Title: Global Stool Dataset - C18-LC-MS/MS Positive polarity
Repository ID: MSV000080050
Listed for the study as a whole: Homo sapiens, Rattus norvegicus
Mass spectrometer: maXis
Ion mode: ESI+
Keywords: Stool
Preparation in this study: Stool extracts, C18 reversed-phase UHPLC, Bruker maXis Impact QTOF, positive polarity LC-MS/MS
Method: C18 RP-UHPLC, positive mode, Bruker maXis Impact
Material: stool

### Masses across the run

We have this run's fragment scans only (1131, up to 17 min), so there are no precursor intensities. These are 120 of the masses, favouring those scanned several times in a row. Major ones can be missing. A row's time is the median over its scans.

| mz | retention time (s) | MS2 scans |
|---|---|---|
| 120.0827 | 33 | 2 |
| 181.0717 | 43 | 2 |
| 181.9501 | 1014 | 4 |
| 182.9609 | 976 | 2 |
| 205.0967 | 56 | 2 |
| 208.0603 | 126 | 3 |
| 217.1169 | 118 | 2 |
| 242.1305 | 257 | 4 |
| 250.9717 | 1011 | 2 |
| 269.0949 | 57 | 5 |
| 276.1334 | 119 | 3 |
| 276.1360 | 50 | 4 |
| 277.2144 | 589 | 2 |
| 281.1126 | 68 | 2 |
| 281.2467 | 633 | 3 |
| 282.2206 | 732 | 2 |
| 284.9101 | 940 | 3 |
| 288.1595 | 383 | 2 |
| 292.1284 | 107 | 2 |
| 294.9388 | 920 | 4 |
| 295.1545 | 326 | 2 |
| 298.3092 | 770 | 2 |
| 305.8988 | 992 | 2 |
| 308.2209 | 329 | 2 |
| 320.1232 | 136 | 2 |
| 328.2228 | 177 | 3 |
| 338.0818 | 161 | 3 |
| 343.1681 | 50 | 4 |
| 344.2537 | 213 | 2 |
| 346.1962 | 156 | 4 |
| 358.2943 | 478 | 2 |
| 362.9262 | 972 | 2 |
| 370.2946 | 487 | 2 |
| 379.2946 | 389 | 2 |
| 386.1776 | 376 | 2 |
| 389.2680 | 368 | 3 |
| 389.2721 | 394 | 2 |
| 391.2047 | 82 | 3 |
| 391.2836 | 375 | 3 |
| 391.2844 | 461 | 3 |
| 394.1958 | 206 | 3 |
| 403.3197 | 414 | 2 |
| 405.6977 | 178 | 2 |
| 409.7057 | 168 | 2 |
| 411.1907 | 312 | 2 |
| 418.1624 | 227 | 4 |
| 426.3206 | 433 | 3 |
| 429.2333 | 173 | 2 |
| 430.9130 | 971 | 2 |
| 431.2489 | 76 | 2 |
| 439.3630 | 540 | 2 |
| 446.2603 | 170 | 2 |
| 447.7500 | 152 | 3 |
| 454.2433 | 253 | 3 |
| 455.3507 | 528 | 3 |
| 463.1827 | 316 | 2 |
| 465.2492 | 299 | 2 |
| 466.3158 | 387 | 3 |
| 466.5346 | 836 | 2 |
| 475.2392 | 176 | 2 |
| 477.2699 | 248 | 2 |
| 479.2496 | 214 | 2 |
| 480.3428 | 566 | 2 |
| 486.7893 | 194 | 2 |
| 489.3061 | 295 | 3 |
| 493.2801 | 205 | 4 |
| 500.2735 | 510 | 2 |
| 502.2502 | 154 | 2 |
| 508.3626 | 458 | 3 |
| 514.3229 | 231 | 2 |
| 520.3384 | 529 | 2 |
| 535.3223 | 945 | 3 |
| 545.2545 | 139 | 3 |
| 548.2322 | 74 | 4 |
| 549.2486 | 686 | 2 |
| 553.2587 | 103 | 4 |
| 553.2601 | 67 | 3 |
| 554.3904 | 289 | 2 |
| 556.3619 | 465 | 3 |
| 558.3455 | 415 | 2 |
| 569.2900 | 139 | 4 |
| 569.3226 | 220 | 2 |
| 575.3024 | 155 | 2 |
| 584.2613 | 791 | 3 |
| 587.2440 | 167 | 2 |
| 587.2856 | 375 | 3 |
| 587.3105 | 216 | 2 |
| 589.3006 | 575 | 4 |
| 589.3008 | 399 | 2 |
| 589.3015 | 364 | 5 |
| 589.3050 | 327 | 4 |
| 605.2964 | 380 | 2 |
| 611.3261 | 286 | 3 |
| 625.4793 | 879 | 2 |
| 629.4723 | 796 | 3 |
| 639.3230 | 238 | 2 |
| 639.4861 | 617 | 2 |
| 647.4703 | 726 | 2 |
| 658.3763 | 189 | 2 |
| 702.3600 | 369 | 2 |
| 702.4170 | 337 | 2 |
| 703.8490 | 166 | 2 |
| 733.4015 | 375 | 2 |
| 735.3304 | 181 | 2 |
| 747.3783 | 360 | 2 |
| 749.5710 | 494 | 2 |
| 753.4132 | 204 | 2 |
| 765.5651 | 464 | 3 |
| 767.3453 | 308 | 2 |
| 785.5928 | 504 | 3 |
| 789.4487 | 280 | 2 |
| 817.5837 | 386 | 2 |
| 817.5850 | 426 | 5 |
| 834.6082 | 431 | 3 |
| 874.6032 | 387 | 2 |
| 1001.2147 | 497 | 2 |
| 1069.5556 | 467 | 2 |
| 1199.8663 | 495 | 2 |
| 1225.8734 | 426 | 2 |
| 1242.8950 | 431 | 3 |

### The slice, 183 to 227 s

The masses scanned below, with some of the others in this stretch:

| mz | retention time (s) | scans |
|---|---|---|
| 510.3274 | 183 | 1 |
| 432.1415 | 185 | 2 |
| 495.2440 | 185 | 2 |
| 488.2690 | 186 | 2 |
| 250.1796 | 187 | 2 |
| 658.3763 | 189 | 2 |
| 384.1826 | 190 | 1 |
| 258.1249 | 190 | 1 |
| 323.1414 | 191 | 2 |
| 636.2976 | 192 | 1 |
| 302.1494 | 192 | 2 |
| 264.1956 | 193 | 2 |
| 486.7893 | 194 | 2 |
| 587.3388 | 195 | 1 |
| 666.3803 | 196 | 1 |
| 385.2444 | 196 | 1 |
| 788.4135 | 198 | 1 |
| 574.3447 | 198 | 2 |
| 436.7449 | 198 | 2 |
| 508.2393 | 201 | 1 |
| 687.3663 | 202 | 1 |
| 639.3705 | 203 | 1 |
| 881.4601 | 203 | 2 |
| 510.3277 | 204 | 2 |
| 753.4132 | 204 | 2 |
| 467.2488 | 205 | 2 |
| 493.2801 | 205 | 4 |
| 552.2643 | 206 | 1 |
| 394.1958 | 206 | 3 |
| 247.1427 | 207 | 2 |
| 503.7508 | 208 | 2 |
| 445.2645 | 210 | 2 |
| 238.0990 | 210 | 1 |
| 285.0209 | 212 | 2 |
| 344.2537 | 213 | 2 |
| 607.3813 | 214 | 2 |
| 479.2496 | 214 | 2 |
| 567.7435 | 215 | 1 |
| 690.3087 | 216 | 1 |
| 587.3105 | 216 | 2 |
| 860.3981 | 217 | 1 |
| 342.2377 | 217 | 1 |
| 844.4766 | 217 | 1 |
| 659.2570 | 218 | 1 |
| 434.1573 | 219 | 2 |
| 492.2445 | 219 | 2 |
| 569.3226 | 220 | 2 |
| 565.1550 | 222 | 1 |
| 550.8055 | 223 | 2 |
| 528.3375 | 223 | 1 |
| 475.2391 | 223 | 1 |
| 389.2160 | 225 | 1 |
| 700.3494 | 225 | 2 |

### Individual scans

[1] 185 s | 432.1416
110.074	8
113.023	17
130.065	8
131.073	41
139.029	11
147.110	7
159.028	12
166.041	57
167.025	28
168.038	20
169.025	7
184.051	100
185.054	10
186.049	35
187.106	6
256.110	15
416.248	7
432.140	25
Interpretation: Likely formula C19H26ClNO8 ([M+H]+, ion C19H27ClNO8+). (p = 0.86). Likely class: Organooxygen compounds.
Candidates for C19H26ClNO8 [M+H]+, with the chance of each: CC(NC(C)(C)COC1OC(C(=O)O)C(O)C(O)C1O)C(=O)c1cccc(Cl)c1 (in silico), p=0.16; CC1NC(C)(C)COC1(OC1OC(C(=O)O)C(O)C(O)C1O)c1cccc(Cl)c1, p=0.16; none of these, p=0.68
Peaks: 432.140 = C19H27ClNO8+ precursor; 256.110 = C13H19ClNO2+; 184.051 = C9H11ClNO+; 169.025 = C5H10ClO4+; 167.025 = C9H8ClO+; 166.041 = C9H9ClN+; 159.028 = C6H7O5+; 131.073 = C9H9N+•; 130.065 = C9H8N+; 113.023 = C5H5O3+

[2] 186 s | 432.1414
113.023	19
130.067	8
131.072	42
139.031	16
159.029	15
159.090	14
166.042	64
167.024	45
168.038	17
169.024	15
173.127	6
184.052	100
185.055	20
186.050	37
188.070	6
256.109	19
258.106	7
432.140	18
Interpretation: Likely formula C19H26ClNO8 ([M+H]+, ion C19H27ClNO8+). (p = 0.88). Likely class: Organooxygen compounds.
Candidates for C19H26ClNO8 [M+H]+, with the chance of each: CC(NC(C)(C)COC1OC(C(=O)O)C(O)C(O)C1O)C(=O)c1cccc(Cl)c1 (in silico), p=0.16; CC1NC(C)(C)COC1(OC1OC(C(=O)O)C(O)C(O)C1O)c1cccc(Cl)c1, p=0.16; none of these, p=0.68
Peaks: 432.140 = C19H27ClNO8+ precursor; 256.109 = C13H19ClNO2+; 188.070 = C11H10NO2+; 184.052 = C9H11ClNO+; 167.024 = C9H8ClO+; 166.042 = C9H9ClN+; 159.029 = C6H7O5+; 139.031 = C8H8Cl+; 131.072 = C9H9N+•; 113.023 = C5H5O3+

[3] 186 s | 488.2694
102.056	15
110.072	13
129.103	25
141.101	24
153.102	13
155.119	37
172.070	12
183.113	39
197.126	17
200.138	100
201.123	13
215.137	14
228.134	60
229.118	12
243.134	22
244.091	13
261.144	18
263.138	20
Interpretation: Tentative composition C21H38N5O8+. A better scan would help confirm this. (p = 0.66).
Peaks: 263.138 = C14H19N2O3+; 261.144 = C11H21N2O5+; 244.091 = C9H14N3O5+; 243.134 = C11H19N2O4+; 229.118 = C10H17N2O4+; 228.134 = C10H18N3O3+; 201.123 = C9H17N2O3+; 200.138 = C9H18N3O2+; 197.126 = C8H15N5O+•; 183.113 = C9H15N2O2+; 172.070 = C6H10N3O3+; 153.102 = C8H13N2O+; 141.101 = C7H13N2O+; 110.072 = C5H8N3+

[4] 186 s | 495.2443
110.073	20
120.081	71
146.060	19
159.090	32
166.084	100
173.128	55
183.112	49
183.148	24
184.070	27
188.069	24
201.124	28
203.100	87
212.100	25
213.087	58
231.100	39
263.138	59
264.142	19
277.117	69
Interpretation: Tentative composition C23H35N4O8+. (p = 0.61).
Peaks: 277.117 = C14H17N2O4+; 263.138 = C14H19N2O3+; 213.087 = C9H13N2O4+; 201.124 = C12H15N3+•; 188.069 = C11H10NO2+; 184.070 = C7H10N3O3+; 183.148 = C10H19N2O+; 183.112 = C9H15N2O2+; 173.128 = C8H17N2O2+; 166.084 = C7H10N4O+•; 146.060 = C9H8NO+; 120.081 = C8H10N+

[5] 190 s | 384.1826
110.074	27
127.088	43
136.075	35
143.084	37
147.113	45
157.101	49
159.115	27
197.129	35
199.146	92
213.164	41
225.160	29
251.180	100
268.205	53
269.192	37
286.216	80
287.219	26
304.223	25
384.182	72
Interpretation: Low-mass fragments fit 157.101 C12H13+. No confident formula. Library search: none.

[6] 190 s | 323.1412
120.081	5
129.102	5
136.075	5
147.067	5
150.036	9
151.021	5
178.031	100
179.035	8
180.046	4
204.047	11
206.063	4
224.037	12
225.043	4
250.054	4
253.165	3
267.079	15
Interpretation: Likely formula C16H22N2O3S ([M+H]+, ion C16H23N2O3S+). (p = 0.76).
Peaks: 267.079 = C12H15N2O3S+ (loss of C4H8); 224.037 = C10H10NO3S+ (loss of C6H13N); 206.063 = C11H12NOS+; 204.047 = C11H10NOS+; 178.031 = C9H8NOS+; 151.021 = C8H7OS+; 150.036 = C8H8NS+; 136.075 = C8H10NO+; 129.102 = C6H13N2O+; 120.081 = C8H10N+

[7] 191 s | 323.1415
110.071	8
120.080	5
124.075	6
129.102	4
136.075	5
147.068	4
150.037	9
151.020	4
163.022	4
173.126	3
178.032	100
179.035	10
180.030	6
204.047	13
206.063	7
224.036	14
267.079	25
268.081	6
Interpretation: Likely formula C16H22N2O3S ([M+H]+, ion C16H23N2O3S+). (p = 0.77).
Peaks: 267.079 = C12H15N2O3S+ (loss of C4H8); 224.036 = C10H10NO3S+ (loss of C6H13N); 206.063 = C11H12NOS+; 204.047 = C11H10NOS+; 178.032 = C9H8NOS+; 150.037 = C8H8NS+; 136.075 = C8H10NO+; 129.102 = C6H13N2O+; 124.075 = C7H10NO+; 120.080 = C8H10N+

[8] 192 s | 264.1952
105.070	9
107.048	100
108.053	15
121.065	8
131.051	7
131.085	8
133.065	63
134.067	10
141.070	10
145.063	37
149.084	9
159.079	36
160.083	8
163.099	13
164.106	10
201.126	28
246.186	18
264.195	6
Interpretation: [M+H]+ of C16H25NO2, probably Desvenlafaxine, CN(C)CC(c1ccc(O)cc1)C1(O)CCCCC1. (p = 0.83). Likely class: Organooxygen compounds.
Candidates for C16H25NO2 [M+H]+, with the chance of each: Desvenlafaxine, CN(C)CC(c1ccc(O)cc1)C1(O)CCCCC1, p=0.83; none of these, p=0.17
Peaks: 264.195 = C16H26NO2+ precursor; 246.186 = C16H24NO+ (loss of H2O); 201.126 = C14H17O+; 164.106 = C10H14NO+; 163.099 = C10H13NO+•; 145.063 = C10H9O+; 141.070 = C11H9+; 133.065 = C9H9O+; 131.085 = C10H11+; 121.065 = C8H9O+; 107.048 = C7H7O+; 105.070 = C8H9+

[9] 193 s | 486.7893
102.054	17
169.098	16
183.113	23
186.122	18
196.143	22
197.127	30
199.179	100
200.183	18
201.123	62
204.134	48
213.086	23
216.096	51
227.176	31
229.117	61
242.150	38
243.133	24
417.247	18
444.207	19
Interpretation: Low-mass fragments fit 102.054 C4H8NO2+. No confident formula. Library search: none.

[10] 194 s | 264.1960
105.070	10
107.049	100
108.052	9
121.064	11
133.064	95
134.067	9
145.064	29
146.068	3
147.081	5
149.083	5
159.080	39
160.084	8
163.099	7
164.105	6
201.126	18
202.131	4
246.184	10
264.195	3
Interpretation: [M+H]+ of C16H25NO2, probably Desvenlafaxine, CN(C)CC(c1ccc(O)cc1)C1(O)CCCCC1. (p = 0.85). Likely class: Organooxygen compounds.
Candidates for C16H25NO2 [M+H]+, with the chance of each: Desvenlafaxine, CN(C)CC(c1ccc(O)cc1)C1(O)CCCCC1, p=0.85; none of these, p=0.15
Peaks: 264.195 = C16H26NO2+ precursor; 246.184 = C16H24NO+ (loss of H2O); 201.126 = C14H17O+; 147.081 = C10H11O+; 145.064 = C10H9O+; 133.064 = C9H9O+; 121.064 = C8H9O+; 107.049 = C7H7O+; 105.070 = C8H9+

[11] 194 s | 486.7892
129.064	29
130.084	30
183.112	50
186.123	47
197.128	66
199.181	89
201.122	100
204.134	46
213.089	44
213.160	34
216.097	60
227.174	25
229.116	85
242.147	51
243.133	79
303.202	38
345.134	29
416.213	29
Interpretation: No confident formula. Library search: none.

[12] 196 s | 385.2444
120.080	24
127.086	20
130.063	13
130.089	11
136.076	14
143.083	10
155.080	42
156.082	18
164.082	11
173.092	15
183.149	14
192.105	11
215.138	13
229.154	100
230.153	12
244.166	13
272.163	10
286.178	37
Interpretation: Tentative composition C18H33N4O5+. (p = 0.80).
Peaks: 272.163 = C17H22NO2+; 244.166 = C11H22N3O3+; 230.153 = C15H20NO+; 229.154 = C11H21N2O3+; 215.138 = C10H19N2O3+; 183.149 = C10H19N2O+; 173.092 = C7H13N2O3+; 164.082 = C8H10N3O+; 155.080 = C7H11N2O2+; 136.076 = C8H10NO+; 127.086 = C6H11N2O+; 120.080 = C8H10N+

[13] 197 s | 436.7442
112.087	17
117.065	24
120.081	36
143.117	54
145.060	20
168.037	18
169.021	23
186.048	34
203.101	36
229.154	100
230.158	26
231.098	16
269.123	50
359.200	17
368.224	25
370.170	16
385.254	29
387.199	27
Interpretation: Low-mass fragments fit 145.060 C5H9N2O3+, 120.081 C8H10N+, 117.065 C4H9N2O2+. No confident formula. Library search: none.

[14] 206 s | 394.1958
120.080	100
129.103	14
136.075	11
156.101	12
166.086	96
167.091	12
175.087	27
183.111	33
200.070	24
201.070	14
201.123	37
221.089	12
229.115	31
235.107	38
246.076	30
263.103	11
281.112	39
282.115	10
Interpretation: Likely formula C19H27N3O6 ([M+H]+, ion C19H28N3O6+). (p = 0.99).
Candidates for C19H27N3O6 [M+H]+, with the chance of each: Leu-Asp-Phe, CC(C)CC(N)C(=O)NC(CC(=O)O)C(=O)NC(Cc1ccccc1)C(=O)O, p=0.20; Ile-Asp-Phe, CCC(C)C(N)C(=O)NC(CC(=O)O)C(=O)NC(Cc1ccccc1)C(=O)O, p=0.12; none of these, p=0.68
Peaks: 281.112 = C13H17N2O5+; 263.103 = C13H15N2O4+; 246.076 = C13H12NO4+; 235.107 = C12H15N2O3+; 201.123 = C9H17N2O3+; 201.070 = C16H9+; 200.070 = C12H10NO2+; 183.111 = C9H15N2O2+; 175.087 = C10H11N2O+; 166.086 = C9H12NO2+; 156.101 = C8H14NO2+; 136.075 = C8H10NO+; 120.080 = C8H10N+

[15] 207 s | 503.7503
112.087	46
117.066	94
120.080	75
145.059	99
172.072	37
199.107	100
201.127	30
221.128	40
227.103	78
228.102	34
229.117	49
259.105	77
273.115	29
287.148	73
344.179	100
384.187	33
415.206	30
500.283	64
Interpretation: Low-mass fragments fit 145.059 C5H9N2O3+, 120.080 C8H10N+. No confident formula. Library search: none.

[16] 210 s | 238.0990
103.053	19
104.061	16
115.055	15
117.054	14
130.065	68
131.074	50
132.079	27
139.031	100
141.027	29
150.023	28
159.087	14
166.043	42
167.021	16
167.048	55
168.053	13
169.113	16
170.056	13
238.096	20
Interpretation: The ion is C13H17ClNO+. (p = 1.00).
Peaks: 238.096 = C13H17ClNO+ precursor; 167.048 = C9H10ClN+•; 150.023 = C9H7Cl+•; 139.031 = C8H8Cl+ (loss of C5H9NO); 132.079 = C9H10N+; 131.074 = C9H9N+•; 130.065 = C9H8N+; 104.061 = C8H8+•; 103.053 = C8H7+

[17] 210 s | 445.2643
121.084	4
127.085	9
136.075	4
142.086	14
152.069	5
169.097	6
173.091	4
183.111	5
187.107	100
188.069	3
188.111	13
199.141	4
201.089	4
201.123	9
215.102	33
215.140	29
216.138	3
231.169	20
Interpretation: Likely formula C20H36N4O7 ([M+H]+, ion C20H37N4O7+). (p = 0.94). Likely class: Polypeptides.
Candidates for C20H36N4O7 [M+H]+, with the chance of each: CC(C)CC(NC(=O)C(NC(=O)C(N)CC(=O)O)C(C)C)C(=O)NC(C(=O)O)C(C)C (in silico), p=0.16; CCC(C)C(NC(=O)C(NC(=O)C(N)CC(=O)O)C(C)C)C(=O)NC(C(=O)O)C(C)C (in silico), p=0.05; none of these, p=0.79
Peaks: 231.169 = C11H23N2O3+; 215.140 = C10H19N2O3+; 215.102 = C9H15N2O4+; 201.123 = C9H17N2O3+; 187.107 = C8H15N2O3+; 173.091 = C7H13N2O3+; 169.097 = C8H13N2O2+; 142.086 = C7H12NO2+; 127.085 = C6H11N2O+

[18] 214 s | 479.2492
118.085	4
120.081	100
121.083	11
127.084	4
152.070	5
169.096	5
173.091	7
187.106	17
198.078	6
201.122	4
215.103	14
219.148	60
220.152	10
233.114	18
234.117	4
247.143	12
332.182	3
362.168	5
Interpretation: Likely formula C23H34N4O7 ([M+H]+, ion C23H35N4O7+). (p = 0.94). Likely class: Polypeptides.
Candidates for C23H34N4O7 [M+H]+, with the chance of each: CC(C)C(NC(=O)C(CC(=O)O)NC(=O)C(NC(=O)C(N)Cc1ccccc1)C(C)C)C(=O)O (in silico), p=0.21; none of these, p=0.79
Peaks: 362.168 = C18H24N3O5+; 247.143 = C14H19N2O2+; 233.114 = C9H17N2O5+; 219.148 = C13H19N2O+; 215.103 = C9H15N2O4+; 201.122 = C9H17N2O3+; 187.106 = C8H15N2O3+; 173.091 = C7H13N2O3+; 169.096 = C8H13N2O2+; 152.070 = C8H10NO2+; 120.081 = C8H10N+

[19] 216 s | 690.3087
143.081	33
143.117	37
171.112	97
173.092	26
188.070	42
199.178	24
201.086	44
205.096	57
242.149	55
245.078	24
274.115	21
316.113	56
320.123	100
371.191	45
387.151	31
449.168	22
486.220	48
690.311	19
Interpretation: Likely formula C31H43N7O11 ([M+H]+, ion C31H44N7O11+). (p = 0.96). Likely class: Polypeptides.
Candidates for C31H43N7O11 [M+H]+, with the chance of each: CC(NC(=O)C(C)NC(=O)C(N)C(C)C)C(=O)NC(CCC(=O)O)C(=O)NC(CC(=O)O)C(=O)NC(Cc1c[nH]c2ccccc12)C(=O)O (in silico), p=0.11; none of these, p=0.89
Peaks: 690.311 = C31H44N7O11+ precursor; 387.151 = C15H23N4O8+; 245.078 = C10H9N6O2+; 242.149 = C11H20N3O3+; 205.096 = C11H13N2O2+; 188.070 = C11H10NO2+; 173.092 = C7H13N2O3+; 171.112 = C8H15N2O2+; 143.117 = C7H15N2O+; 143.081 = C6H11N2O2+

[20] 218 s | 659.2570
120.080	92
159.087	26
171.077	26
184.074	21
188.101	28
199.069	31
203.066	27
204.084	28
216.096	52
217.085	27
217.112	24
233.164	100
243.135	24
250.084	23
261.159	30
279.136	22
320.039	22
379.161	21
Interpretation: Low-mass fragments fit 120.080 C8H10N+. No confident formula. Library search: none.

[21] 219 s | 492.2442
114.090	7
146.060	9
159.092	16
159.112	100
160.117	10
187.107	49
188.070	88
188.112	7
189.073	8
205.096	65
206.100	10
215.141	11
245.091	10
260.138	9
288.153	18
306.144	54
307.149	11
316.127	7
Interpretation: Likely formula C23H33N5O7 ([M+H]+, ion C23H34N5O7+). (p = 0.95).
Candidates for C23H33N5O7 [M+H]+, with the chance of each: CC(C)C(NC(=O)C(N)CO)C(=O)NC(C(=O)NC(Cc1c[nH]c2ccccc12)C(=O)O)C(C)O (in silico), p=0.21; none of these, p=0.79
Peaks: 316.127 = C16H18N3O4+; 306.144 = C15H20N3O4+; 288.153 = C12H22N3O5+; 260.138 = C14H18N3O2+; 245.091 = C13H13N2O3+; 215.141 = C13H17N3+•; 205.096 = C11H13N2O2+; 188.070 = C11H10NO2+; 187.107 = C8H15N2O3+; 159.112 = C7H15N2O2+; 159.092 = C10H11N2+; 146.060 = C9H8NO+; 114.090 = C6H12NO+

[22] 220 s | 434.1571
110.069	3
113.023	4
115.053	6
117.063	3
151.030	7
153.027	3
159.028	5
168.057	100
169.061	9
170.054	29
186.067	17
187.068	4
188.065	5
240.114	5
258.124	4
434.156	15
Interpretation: Tentative composition C19H29ClNO8+. (p = 0.70).
Peaks: 434.156 = C19H29ClNO8+ precursor; 258.124 = C13H21ClNO2+; 240.114 = C13H19ClNO+; 186.067 = C9H13ClNO+; 168.057 = C9H11ClN+; 159.028 = C6H7O5+; 151.030 = C9H8Cl+; 115.053 = C9H7+; 113.023 = C5H5O3+

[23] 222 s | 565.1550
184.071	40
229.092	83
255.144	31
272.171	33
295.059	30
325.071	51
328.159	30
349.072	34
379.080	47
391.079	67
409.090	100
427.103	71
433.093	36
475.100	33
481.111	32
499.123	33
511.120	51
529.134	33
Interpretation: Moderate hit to Isoschaftoside, O=c1cc(-c2ccc(O)cc2)oc2c(C3OC(CO)C(O)C(O)C3O)c(O)c(C3OCC(O)C(O)C3O)c(O)c12; C26H28O14 as [M+H]+. The formula is firmer than the structure. The isomer Schaftoside (O=c1cc(-c2ccc(O)cc2)oc2c(C3OCC(O)C(O)C3O)c(O)c(C3OC(CO)C(O)C(O)C3O)c(O)c12) fits about as well. Compound class: Phenylpropanoids and polyketides / Flavonoids.
Peaks: 529.134 = C26H25O12+ (loss of 2 H2O); 511.120 = C26H23O11+ (loss of 3 H2O); 499.123 = C25H23O11+; 481.111 = C25H21O10+; 475.100 = C26H19O9+; 433.093 = C24H17O8+; 427.103 = C22H19O9+; 325.071 = C18H13O6+; 295.059 = C17H11O5+

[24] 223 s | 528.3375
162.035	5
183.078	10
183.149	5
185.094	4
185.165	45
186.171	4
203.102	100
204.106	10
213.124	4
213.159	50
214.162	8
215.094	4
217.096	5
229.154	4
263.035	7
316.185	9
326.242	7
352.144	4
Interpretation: Likely formula C25H45N5O7 ([M+H]+, ion C25H46N5O7+). (p = 0.95). Likely class: Polypeptides.
Candidates for C25H45N5O7 [M+H]+, with the chance of each: CC(C)CC(NC(=O)C(N)C(C)C)C(=O)NC(CC(C)C)C(=O)N1CCCC1C(=O)NC(CO)C(=O)O, p=0.11; none of these, p=0.89
Peaks: 326.242 = C17H32N3O3+; 316.185 = C14H26N3O5+; 229.154 = C11H21N2O3+; 217.096 = C12H13N2O2+; 213.159 = C11H21N2O2+; 203.102 = C8H15N2O4+; 185.165 = C10H21N2O+; 183.149 = C10H19N2O+; 183.078 = C11H9N3+•

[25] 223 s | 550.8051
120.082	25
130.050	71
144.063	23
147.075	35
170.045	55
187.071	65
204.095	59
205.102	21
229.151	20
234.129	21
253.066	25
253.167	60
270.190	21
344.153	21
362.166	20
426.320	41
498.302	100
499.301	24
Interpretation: Low-mass fragments fit 147.075 C5H11N2O3+, 130.050 C5H8NO3+. No confident formula. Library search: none.

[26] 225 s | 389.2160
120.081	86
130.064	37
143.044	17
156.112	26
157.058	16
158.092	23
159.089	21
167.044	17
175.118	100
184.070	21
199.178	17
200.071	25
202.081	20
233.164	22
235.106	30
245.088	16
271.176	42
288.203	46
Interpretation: Low-mass fragments fit 143.044 C5H7N2O3+, 130.064 C9H8N+, 120.081 C8H10N+. No confident formula. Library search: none.

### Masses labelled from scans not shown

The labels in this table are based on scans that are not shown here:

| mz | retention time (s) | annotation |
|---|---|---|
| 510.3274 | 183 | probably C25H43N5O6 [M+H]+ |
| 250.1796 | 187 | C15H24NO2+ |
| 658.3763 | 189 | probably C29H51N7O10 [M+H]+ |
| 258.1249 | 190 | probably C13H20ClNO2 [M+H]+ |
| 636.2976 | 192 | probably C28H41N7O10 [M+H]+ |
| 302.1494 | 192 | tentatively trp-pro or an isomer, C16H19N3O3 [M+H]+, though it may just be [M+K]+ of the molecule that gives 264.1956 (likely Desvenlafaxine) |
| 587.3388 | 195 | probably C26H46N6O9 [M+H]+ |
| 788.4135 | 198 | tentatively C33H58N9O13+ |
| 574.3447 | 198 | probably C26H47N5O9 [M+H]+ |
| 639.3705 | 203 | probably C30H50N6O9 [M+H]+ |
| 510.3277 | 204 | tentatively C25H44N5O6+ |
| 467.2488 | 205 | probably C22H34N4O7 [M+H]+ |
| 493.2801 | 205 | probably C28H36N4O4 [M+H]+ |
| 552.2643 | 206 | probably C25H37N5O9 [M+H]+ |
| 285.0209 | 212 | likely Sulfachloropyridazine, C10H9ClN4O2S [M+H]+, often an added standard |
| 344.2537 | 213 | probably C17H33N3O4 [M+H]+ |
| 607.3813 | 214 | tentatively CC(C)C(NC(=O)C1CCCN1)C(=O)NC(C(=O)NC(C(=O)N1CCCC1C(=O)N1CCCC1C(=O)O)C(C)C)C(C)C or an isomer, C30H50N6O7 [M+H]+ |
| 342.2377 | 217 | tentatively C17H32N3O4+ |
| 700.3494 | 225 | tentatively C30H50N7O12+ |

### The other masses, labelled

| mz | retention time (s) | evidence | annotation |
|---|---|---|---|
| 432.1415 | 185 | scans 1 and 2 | probably C19H26ClNO8 [M+H]+ |
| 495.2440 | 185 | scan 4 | tentatively C23H35N4O8+ |
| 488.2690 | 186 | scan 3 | tentatively C21H38N5O8+ |
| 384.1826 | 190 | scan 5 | unassigned |
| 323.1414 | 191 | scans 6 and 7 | probably C16H22N2O3S [M+H]+ |
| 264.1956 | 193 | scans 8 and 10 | likely Desvenlafaxine, C16H25NO2 [M+H]+ |
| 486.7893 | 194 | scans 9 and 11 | unassigned |
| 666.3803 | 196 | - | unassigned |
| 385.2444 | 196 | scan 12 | tentatively C18H33N4O5+ |
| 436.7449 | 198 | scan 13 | unassigned |
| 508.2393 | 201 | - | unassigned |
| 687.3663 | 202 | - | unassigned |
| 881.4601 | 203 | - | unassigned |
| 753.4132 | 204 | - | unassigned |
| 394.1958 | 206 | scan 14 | probably C19H27N3O6 [M+H]+ |
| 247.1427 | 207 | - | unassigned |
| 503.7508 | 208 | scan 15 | unassigned |
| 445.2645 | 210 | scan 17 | probably C20H36N4O7 [M+H]+ |
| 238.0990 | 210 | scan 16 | C13H17ClNO+ |
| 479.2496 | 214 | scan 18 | probably C23H34N4O7 [M+H]+ |
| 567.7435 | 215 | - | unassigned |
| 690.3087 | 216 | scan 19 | probably C31H43N7O11 [M+H]+ |
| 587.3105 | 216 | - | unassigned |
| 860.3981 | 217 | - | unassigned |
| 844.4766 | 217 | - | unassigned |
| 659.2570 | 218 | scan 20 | unassigned |
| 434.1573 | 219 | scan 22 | tentatively C19H29ClNO8+ |
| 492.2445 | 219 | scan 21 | probably C23H33N5O7 [M+H]+ |
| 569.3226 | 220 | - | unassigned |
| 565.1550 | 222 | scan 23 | tentatively Isoschaftoside or an isomer, C26H28O14 [M+H]+ |
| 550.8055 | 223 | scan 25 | unassigned |
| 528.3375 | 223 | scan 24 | probably C25H45N5O7 [M+H]+ |
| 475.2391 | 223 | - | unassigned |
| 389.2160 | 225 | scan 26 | unassigned |